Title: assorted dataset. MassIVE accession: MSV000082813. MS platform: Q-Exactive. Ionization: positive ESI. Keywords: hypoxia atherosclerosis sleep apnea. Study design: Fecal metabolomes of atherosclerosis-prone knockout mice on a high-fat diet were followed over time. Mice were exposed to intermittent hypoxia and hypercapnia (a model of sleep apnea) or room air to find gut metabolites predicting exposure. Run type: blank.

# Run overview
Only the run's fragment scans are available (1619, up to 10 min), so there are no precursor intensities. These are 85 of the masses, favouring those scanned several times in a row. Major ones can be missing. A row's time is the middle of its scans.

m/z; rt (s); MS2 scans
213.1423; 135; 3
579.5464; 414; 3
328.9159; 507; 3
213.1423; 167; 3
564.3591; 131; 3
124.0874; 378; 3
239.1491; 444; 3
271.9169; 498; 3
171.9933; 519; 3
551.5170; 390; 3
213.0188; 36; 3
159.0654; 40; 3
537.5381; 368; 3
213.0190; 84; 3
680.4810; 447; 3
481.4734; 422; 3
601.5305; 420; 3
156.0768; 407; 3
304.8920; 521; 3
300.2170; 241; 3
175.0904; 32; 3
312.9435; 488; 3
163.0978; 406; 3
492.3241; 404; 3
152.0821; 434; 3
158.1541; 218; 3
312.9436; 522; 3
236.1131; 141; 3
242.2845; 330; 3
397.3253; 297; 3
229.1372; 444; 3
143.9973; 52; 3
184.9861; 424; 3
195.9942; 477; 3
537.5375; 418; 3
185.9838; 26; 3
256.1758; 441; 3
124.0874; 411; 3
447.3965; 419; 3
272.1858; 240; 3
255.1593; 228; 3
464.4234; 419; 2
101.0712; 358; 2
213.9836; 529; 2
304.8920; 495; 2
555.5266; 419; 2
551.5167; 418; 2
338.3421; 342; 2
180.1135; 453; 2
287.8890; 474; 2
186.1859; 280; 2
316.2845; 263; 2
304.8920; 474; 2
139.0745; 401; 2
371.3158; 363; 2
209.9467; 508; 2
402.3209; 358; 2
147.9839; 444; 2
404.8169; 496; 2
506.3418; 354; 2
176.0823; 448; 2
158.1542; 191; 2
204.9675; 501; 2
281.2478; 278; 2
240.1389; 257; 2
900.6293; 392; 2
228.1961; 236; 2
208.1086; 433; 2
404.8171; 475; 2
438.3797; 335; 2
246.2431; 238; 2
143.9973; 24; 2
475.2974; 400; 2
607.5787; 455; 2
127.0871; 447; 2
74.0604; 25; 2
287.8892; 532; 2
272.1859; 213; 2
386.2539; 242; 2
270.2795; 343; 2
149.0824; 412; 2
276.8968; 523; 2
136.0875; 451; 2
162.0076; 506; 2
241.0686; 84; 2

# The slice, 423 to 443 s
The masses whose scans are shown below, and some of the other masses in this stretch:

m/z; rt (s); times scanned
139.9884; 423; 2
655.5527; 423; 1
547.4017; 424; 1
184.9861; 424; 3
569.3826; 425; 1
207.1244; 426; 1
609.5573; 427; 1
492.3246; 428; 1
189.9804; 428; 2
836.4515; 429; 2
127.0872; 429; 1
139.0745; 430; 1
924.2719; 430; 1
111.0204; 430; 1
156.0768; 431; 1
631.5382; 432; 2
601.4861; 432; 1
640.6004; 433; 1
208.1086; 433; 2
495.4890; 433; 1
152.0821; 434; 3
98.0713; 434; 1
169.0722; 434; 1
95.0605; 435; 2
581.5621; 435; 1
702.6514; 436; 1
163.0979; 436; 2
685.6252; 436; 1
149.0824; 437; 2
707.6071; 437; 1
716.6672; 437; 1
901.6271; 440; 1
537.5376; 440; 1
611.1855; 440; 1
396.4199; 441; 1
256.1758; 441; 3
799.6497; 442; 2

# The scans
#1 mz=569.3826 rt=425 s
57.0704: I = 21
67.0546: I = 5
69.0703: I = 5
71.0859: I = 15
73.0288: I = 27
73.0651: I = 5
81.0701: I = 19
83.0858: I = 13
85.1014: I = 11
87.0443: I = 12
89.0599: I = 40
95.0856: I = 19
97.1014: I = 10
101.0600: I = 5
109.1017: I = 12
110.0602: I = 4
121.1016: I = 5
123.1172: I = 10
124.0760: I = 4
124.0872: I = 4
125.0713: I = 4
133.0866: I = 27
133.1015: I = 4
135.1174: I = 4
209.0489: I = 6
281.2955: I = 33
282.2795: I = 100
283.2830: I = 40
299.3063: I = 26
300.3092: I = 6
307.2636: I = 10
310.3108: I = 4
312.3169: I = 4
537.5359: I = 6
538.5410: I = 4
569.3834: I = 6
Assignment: Composition C33H54NaO6+; not identified further. Another ion of the same compound would help confirm this.
Fragment ions: m/z 57.0704 C4H9+; m/z 67.0546 C5H7+; m/z 69.0703 C5H9+; m/z 71.0859 C5H11+; m/z 73.0288 C3H5O2+; m/z 73.0651 C4H9O+; m/z 81.0701 C6H9+; m/z 83.0858 C6H11+; m/z 85.1014 C6H13+; m/z 87.0443 C4H7O2+; m/z 95.0856 C7H11+; m/z 97.1014 C7H13+; m/z 101.0600 C5H9O2+; m/z 109.1017 C8H13+; m/z 121.1016 C9H13+; m/z 123.1172 C9H15+; m/z 135.1174 C10H15+; m/z 307.2636 C20H35O2+; m/z 569.3834 precursor

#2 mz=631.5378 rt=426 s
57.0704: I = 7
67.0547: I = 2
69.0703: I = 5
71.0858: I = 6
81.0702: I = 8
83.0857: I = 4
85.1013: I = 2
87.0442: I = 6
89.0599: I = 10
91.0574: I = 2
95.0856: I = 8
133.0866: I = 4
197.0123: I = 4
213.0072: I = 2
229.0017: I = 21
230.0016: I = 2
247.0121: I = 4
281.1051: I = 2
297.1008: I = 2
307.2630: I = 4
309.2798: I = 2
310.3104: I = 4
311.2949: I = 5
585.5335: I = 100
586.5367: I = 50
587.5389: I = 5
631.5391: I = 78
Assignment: C37H72N2NaO4+; most likely C37H72N2O4 as [M+Na]+. No structure assigned. Another ion of the same compound would help confirm this.
Fragment ions: m/z 57.0704 C4H9+; m/z 69.0703 C5H9+; m/z 71.0858 C5H11+; m/z 81.0702 C6H9+; m/z 83.0857 C6H11+; m/z 87.0442 C4H7O2+; m/z 95.0856 C7H11+; m/z 310.3104 C20H40NO+; m/z 311.2949 C20H39O2+; m/z 585.5335 C36H70N2NaO2+; m/z 631.5391 precursor

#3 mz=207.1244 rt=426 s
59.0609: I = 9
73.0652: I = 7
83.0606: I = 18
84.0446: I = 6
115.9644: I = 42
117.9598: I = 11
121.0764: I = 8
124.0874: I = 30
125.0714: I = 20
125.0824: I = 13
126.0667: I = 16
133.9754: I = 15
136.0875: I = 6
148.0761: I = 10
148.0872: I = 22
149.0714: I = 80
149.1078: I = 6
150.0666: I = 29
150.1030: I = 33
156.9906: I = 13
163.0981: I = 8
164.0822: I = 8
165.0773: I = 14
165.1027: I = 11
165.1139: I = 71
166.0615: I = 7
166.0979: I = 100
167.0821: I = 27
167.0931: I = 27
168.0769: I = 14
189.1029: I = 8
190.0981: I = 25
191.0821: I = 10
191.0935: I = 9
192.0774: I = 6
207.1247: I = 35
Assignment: Composition C10H15N4O+; not identified further. Another ion of the same compound would help confirm this.
Fragment ions: m/z 59.0609 C2H7N2+; m/z 73.0652 C4H9O+; m/z 83.0606 C4H7N2+; m/z 84.0446 C4H6NO+; m/z 121.0764 C7H9N2+; m/z 124.0874 C6H10N3+; m/z 125.0714 C6H9N2O+; m/z 125.0824 C5H9N4+; m/z 126.0667 C5H8N3O+; m/z 136.0875 C7H10N3+; m/z 148.0761 C9H10NO+; m/z 148.0872 C8H10N3+; m/z 149.0714 C8H9N2O+; m/z 149.1078 C9H13N2+; m/z 150.0666 C7H8N3O+; m/z 150.1030 C8H12N3+; m/z 163.0981 C8H11N4+; m/z 164.0822 C8H10N3O+; m/z 165.0773 C7H9N4O+; m/z 165.1027 C9H13N2O+; m/z 165.1139 C8H13N4+; m/z 166.0979 C8H12N3O+; m/z 167.0931 C7H11N4O+; m/z 190.0981 C10H12N3O+; m/z 191.0935 C9H11N4O+; m/z 207.1247 precursor

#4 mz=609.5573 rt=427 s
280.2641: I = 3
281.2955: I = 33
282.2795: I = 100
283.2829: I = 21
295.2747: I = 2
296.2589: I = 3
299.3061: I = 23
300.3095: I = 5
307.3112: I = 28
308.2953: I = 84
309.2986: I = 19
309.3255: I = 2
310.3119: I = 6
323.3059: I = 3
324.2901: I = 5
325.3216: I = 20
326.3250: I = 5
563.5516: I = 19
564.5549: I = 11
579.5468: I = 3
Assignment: Comes out with scan 2, and together they fit one molecule, C37H72N2O4, as [M+Na]+ there and [M+H]+ here. The ion is then C37H73N2O4+.
Fragment ions: m/z 281.2955 C18H37N2+; m/z 282.2795 C18H36NO+; m/z 299.3061 C18H39N2O+; m/z 307.3112 C20H39N2+; m/z 308.2953 C20H38NO+; m/z 310.3119 C20H40NO+; m/z 324.2901 C20H38NO2+; m/z 325.3216 C20H41N2O+; m/z 563.5516 C36H71N2O2+

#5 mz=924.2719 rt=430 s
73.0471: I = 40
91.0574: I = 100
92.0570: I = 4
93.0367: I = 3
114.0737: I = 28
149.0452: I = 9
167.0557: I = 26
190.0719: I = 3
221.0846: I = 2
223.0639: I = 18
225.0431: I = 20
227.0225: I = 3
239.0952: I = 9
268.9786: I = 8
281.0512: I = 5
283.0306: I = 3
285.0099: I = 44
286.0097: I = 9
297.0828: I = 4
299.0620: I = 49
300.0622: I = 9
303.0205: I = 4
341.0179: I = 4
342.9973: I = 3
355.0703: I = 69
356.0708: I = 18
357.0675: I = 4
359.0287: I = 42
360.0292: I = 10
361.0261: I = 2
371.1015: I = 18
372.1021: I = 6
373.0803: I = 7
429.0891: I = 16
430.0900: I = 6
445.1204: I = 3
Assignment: Likely siloxane background ion.

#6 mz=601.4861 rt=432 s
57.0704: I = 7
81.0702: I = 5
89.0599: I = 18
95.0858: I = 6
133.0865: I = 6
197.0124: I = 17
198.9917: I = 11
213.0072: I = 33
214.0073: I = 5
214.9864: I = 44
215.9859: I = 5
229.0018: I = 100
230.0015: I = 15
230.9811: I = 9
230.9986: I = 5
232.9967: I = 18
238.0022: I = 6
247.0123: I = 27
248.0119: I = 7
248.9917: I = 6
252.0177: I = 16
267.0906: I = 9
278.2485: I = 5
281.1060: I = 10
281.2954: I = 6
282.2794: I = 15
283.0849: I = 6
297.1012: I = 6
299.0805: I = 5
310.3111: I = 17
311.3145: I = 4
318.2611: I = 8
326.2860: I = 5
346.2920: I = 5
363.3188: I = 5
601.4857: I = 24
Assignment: Low-mass fragments fit 133.0865 C6H13O3+, 95.0858 C7H11+, 89.0599 C4H9O2+, 81.0702 C6H9+, 57.0704 C4H9+.

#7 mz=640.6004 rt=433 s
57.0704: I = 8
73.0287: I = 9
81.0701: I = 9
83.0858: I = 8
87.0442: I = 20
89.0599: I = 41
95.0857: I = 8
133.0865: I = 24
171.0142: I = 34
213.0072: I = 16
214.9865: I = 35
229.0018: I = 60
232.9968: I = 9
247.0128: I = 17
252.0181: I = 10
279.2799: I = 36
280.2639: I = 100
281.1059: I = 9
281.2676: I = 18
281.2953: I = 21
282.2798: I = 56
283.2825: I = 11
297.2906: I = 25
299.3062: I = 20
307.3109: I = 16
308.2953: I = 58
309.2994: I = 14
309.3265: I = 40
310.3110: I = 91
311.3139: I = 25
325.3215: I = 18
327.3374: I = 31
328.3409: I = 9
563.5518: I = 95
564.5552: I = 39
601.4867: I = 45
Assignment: Low-mass fragments fit 133.0865 C6H13O3+, 95.0857 C7H11+, 89.0599 C4H9O2+, 87.0442 C4H7O2+, 83.0858 C6H11+, 81.0701 C6H9+, 73.0287 C3H5O2+, 57.0704 C4H9+.

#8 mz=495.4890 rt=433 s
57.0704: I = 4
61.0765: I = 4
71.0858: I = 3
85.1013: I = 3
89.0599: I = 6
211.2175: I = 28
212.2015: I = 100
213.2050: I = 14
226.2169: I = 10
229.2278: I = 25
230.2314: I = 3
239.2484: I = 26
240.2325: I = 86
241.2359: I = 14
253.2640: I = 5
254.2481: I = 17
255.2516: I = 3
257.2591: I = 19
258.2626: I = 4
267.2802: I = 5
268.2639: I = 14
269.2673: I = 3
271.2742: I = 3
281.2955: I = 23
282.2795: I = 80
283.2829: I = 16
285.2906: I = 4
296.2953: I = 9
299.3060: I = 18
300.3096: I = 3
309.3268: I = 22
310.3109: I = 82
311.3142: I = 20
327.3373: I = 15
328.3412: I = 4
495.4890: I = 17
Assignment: Tentative composition C31H63N2O2+.
Fragment ions: m/z 57.0704 C4H9+; m/z 211.2175 C13H27N2+; m/z 212.2015 C13H26NO+; m/z 226.2169 C14H28NO+; m/z 229.2278 C13H29N2O+; m/z 239.2484 C15H31N2+; m/z 240.2325 C15H30NO+; m/z 253.2640 C16H33N2+; m/z 254.2481 C16H32NO+; m/z 257.2591 C15H33N2O+; m/z 267.2802 C17H35N2+; m/z 268.2639 C17H34NO+; m/z 281.2955 C18H37N2+; m/z 282.2795 C18H36NO+; m/z 296.2953 C19H38NO+; m/z 299.3060 C18H39N2O+; m/z 309.3268 C20H41N2+; m/z 310.3109 C20H40NO+; m/z 327.3373 C20H43N2O+; m/z 495.4890 precursor

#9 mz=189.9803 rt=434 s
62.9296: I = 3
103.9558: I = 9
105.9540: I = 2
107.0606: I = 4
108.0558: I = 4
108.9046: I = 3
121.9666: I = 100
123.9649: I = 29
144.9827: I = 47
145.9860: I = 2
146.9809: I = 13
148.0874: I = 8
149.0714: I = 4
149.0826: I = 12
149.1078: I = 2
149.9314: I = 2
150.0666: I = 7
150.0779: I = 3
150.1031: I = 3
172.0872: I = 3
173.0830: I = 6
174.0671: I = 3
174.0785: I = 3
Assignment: Candidate ion formulas, none certain: C5H4NO5S+, score 0.08.

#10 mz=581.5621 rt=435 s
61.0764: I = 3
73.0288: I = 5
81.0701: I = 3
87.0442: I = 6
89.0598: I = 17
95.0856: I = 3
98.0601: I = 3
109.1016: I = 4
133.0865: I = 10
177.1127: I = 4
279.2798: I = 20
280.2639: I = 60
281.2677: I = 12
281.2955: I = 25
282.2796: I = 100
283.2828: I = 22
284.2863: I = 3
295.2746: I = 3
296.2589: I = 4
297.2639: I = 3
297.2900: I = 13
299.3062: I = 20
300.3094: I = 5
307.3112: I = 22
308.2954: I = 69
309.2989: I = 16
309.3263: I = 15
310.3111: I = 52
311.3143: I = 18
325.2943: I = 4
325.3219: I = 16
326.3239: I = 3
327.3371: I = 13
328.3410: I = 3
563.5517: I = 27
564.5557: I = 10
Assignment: C36H73N2O3+; most likely C36H72N2O3 as [M+H]+. No structure assigned.
Fragment ions: m/z 73.0288 C3H5O2+; m/z 87.0442 C4H7O2+; m/z 279.2798 C18H35N2+; m/z 280.2639 C18H34NO+; m/z 281.2955 C18H37N2+; m/z 282.2796 C18H36NO+; m/z 297.2900 C18H37N2O+; m/z 299.3062 C18H39N2O+; m/z 307.3112 C20H39N2+; m/z 308.2954 C20H38NO+; m/z 309.3263 C20H41N2+; m/z 310.3111 C20H40NO+; m/z 325.3219 C20H41N2O+; m/z 327.3371 C20H43N2O+; m/z 563.5517 C36H71N2O2+

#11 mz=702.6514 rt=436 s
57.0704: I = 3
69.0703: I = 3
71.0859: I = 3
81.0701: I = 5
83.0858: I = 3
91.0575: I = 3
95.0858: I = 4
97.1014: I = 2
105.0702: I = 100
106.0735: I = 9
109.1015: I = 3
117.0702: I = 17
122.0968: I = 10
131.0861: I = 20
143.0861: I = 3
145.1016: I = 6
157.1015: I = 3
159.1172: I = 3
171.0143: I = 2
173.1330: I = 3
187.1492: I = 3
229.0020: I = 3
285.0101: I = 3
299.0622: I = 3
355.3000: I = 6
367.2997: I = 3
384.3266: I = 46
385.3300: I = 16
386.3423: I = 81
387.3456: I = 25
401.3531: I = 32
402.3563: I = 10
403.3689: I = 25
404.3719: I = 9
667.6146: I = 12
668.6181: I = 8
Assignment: Neutral losses: H2O + NH3 to 667.6146. Low-mass fragments fit 145.1016 C11H13+, 131.0861 C10H11+, 122.0968 C8H12N+, 117.0702 C9H9+, 105.0702 C8H9+.

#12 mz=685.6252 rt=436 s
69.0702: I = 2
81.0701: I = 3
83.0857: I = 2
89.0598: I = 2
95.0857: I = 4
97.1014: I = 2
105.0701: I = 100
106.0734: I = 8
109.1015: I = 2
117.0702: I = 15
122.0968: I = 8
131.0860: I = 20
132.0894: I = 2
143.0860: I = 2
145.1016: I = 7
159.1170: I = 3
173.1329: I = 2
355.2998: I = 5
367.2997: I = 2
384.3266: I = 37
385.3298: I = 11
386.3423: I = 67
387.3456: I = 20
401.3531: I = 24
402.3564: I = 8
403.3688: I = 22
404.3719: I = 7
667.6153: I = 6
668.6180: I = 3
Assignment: Tentative composition C44H81N2O3+.
Fragment ions: m/z 105.0701 C8H9+; m/z 117.0702 C9H9+; m/z 122.0968 C8H12N+; m/z 131.0860 C10H11+; m/z 145.1016 C11H13+; m/z 355.2998 C25H39O+; m/z 384.3266 C26H42NO+; m/z 386.3423 C26H44NO+; m/z 401.3531 C26H45N2O+; m/z 403.3688 C26H47N2O+; m/z 667.6153 C44H79N2O2+

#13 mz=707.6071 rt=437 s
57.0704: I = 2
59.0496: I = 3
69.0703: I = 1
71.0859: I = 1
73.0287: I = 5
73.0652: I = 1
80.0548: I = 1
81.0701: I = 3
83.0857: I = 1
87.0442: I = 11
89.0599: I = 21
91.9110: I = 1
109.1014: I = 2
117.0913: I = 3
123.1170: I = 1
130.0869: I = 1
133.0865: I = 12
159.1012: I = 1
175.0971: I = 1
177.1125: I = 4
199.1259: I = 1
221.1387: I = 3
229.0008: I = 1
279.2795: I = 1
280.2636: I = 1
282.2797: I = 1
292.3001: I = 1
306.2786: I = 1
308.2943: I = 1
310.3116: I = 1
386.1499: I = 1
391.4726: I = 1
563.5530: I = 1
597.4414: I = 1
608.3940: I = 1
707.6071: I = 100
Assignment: Low-mass fragments fit 133.0865 C6H13O3+, 109.1014 C8H13+, 89.0599 C4H9O2+, 87.0442 C4H7O2+, 81.0701 C6H9+, 73.0652 C4H9O+, 73.0287 C3H5O2+, 71.0859 C5H11+, 69.0703 C5H9+, 59.0496 C3H7O+, 57.0704 C4H9+.

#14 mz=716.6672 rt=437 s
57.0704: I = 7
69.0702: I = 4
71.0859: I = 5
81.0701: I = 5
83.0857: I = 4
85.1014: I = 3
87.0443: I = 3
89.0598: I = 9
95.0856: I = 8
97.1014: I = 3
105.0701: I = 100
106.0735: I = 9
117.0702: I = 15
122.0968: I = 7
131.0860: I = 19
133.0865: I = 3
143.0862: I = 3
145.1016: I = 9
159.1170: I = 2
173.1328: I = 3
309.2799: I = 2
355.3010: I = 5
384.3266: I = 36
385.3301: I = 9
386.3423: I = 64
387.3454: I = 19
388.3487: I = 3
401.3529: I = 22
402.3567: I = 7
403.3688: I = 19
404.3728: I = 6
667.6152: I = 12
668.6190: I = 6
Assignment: Low-mass fragments fit 145.1016 C11H13+, 131.0860 C10H11+, 122.0968 C8H12N+, 117.0702 C9H9+, 105.0701 C8H9+, 95.0856 C7H11+, 89.0598 C4H9O2+, 57.0704 C4H9+.

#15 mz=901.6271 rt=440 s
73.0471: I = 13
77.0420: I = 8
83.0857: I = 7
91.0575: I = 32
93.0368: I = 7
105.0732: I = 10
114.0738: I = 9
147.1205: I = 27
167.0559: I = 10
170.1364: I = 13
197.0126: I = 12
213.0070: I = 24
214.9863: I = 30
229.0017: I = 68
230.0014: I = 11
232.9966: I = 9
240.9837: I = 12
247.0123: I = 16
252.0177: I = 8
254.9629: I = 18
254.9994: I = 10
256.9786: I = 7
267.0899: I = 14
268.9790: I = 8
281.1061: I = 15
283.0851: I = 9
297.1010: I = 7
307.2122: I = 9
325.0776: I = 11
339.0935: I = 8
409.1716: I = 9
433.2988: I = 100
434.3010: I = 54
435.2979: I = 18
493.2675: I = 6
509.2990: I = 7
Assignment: Low-mass fragments fit 83.0857 C6H11+.

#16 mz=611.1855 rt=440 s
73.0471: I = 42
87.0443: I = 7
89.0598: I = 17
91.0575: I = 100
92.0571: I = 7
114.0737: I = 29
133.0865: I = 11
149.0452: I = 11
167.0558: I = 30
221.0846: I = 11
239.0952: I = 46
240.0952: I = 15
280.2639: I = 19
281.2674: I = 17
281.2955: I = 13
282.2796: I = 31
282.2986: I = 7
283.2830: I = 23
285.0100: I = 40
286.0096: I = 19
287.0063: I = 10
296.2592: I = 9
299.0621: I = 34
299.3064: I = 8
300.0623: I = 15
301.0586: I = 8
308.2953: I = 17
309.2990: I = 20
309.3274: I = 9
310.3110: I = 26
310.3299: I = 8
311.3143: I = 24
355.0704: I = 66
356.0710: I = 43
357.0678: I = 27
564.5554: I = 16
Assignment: Low-mass fragments fit 133.0865 C6H13O3+, 89.0598 C4H9O2+, 87.0443 C4H7O2+.

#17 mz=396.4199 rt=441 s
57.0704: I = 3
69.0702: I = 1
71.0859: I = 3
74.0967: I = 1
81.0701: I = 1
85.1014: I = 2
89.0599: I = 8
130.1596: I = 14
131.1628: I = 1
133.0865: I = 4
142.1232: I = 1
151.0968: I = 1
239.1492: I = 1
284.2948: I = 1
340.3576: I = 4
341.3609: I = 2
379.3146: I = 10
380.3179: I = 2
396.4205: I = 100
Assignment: Tentative composition C26H54NO+.

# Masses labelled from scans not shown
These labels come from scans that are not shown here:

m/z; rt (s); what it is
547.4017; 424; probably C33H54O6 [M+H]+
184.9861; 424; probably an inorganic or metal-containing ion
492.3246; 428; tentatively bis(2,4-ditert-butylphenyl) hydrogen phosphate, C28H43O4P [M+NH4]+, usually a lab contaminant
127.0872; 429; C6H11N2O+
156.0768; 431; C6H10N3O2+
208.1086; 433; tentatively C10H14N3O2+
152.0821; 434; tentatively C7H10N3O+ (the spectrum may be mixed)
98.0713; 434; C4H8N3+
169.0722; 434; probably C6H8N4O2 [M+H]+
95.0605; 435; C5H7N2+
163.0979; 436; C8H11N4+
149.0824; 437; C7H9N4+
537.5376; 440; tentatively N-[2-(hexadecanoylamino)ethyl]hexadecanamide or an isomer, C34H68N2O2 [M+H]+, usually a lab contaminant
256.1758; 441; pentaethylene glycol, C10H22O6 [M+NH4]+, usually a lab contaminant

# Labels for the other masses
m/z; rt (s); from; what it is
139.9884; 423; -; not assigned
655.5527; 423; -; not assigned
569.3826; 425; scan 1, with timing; probably [M+Na]+ of the molecule that gives 547.4017 (C33H54O6)
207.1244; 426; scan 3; probably C10H15N4O+
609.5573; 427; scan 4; probably C37H72N2O4 [M+H]+
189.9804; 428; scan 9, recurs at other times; not assigned (perhaps background, or a peak's tail)
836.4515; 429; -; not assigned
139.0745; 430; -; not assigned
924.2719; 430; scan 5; probably a siloxane background ion
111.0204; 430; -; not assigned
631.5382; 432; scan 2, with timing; probably [M+Na]+ of the molecule that gives 609.5573 (C37H72N2O4)
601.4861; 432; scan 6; not assigned
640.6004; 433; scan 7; not assigned
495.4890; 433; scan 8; tentatively C31H63N2O2+
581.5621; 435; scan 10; probably C36H72N2O3 [M+H]+
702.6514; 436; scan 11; not assigned
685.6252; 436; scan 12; tentatively C44H81N2O3+
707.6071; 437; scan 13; not assigned
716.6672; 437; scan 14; not assigned
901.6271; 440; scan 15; not assigned
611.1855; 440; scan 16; not assigned
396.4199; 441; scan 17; tentatively C26H54NO+
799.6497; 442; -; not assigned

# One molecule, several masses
- At 424 s, 2 masses probably come from one molecule, C33H54O6: 547.4017 [M+H]+ and 569.3826 [M+Na]+.
- At 427 s, 2 masses probably come from one molecule, C37H72N2O4: 609.5573 [M+H]+ and 631.5382 [M+Na]+.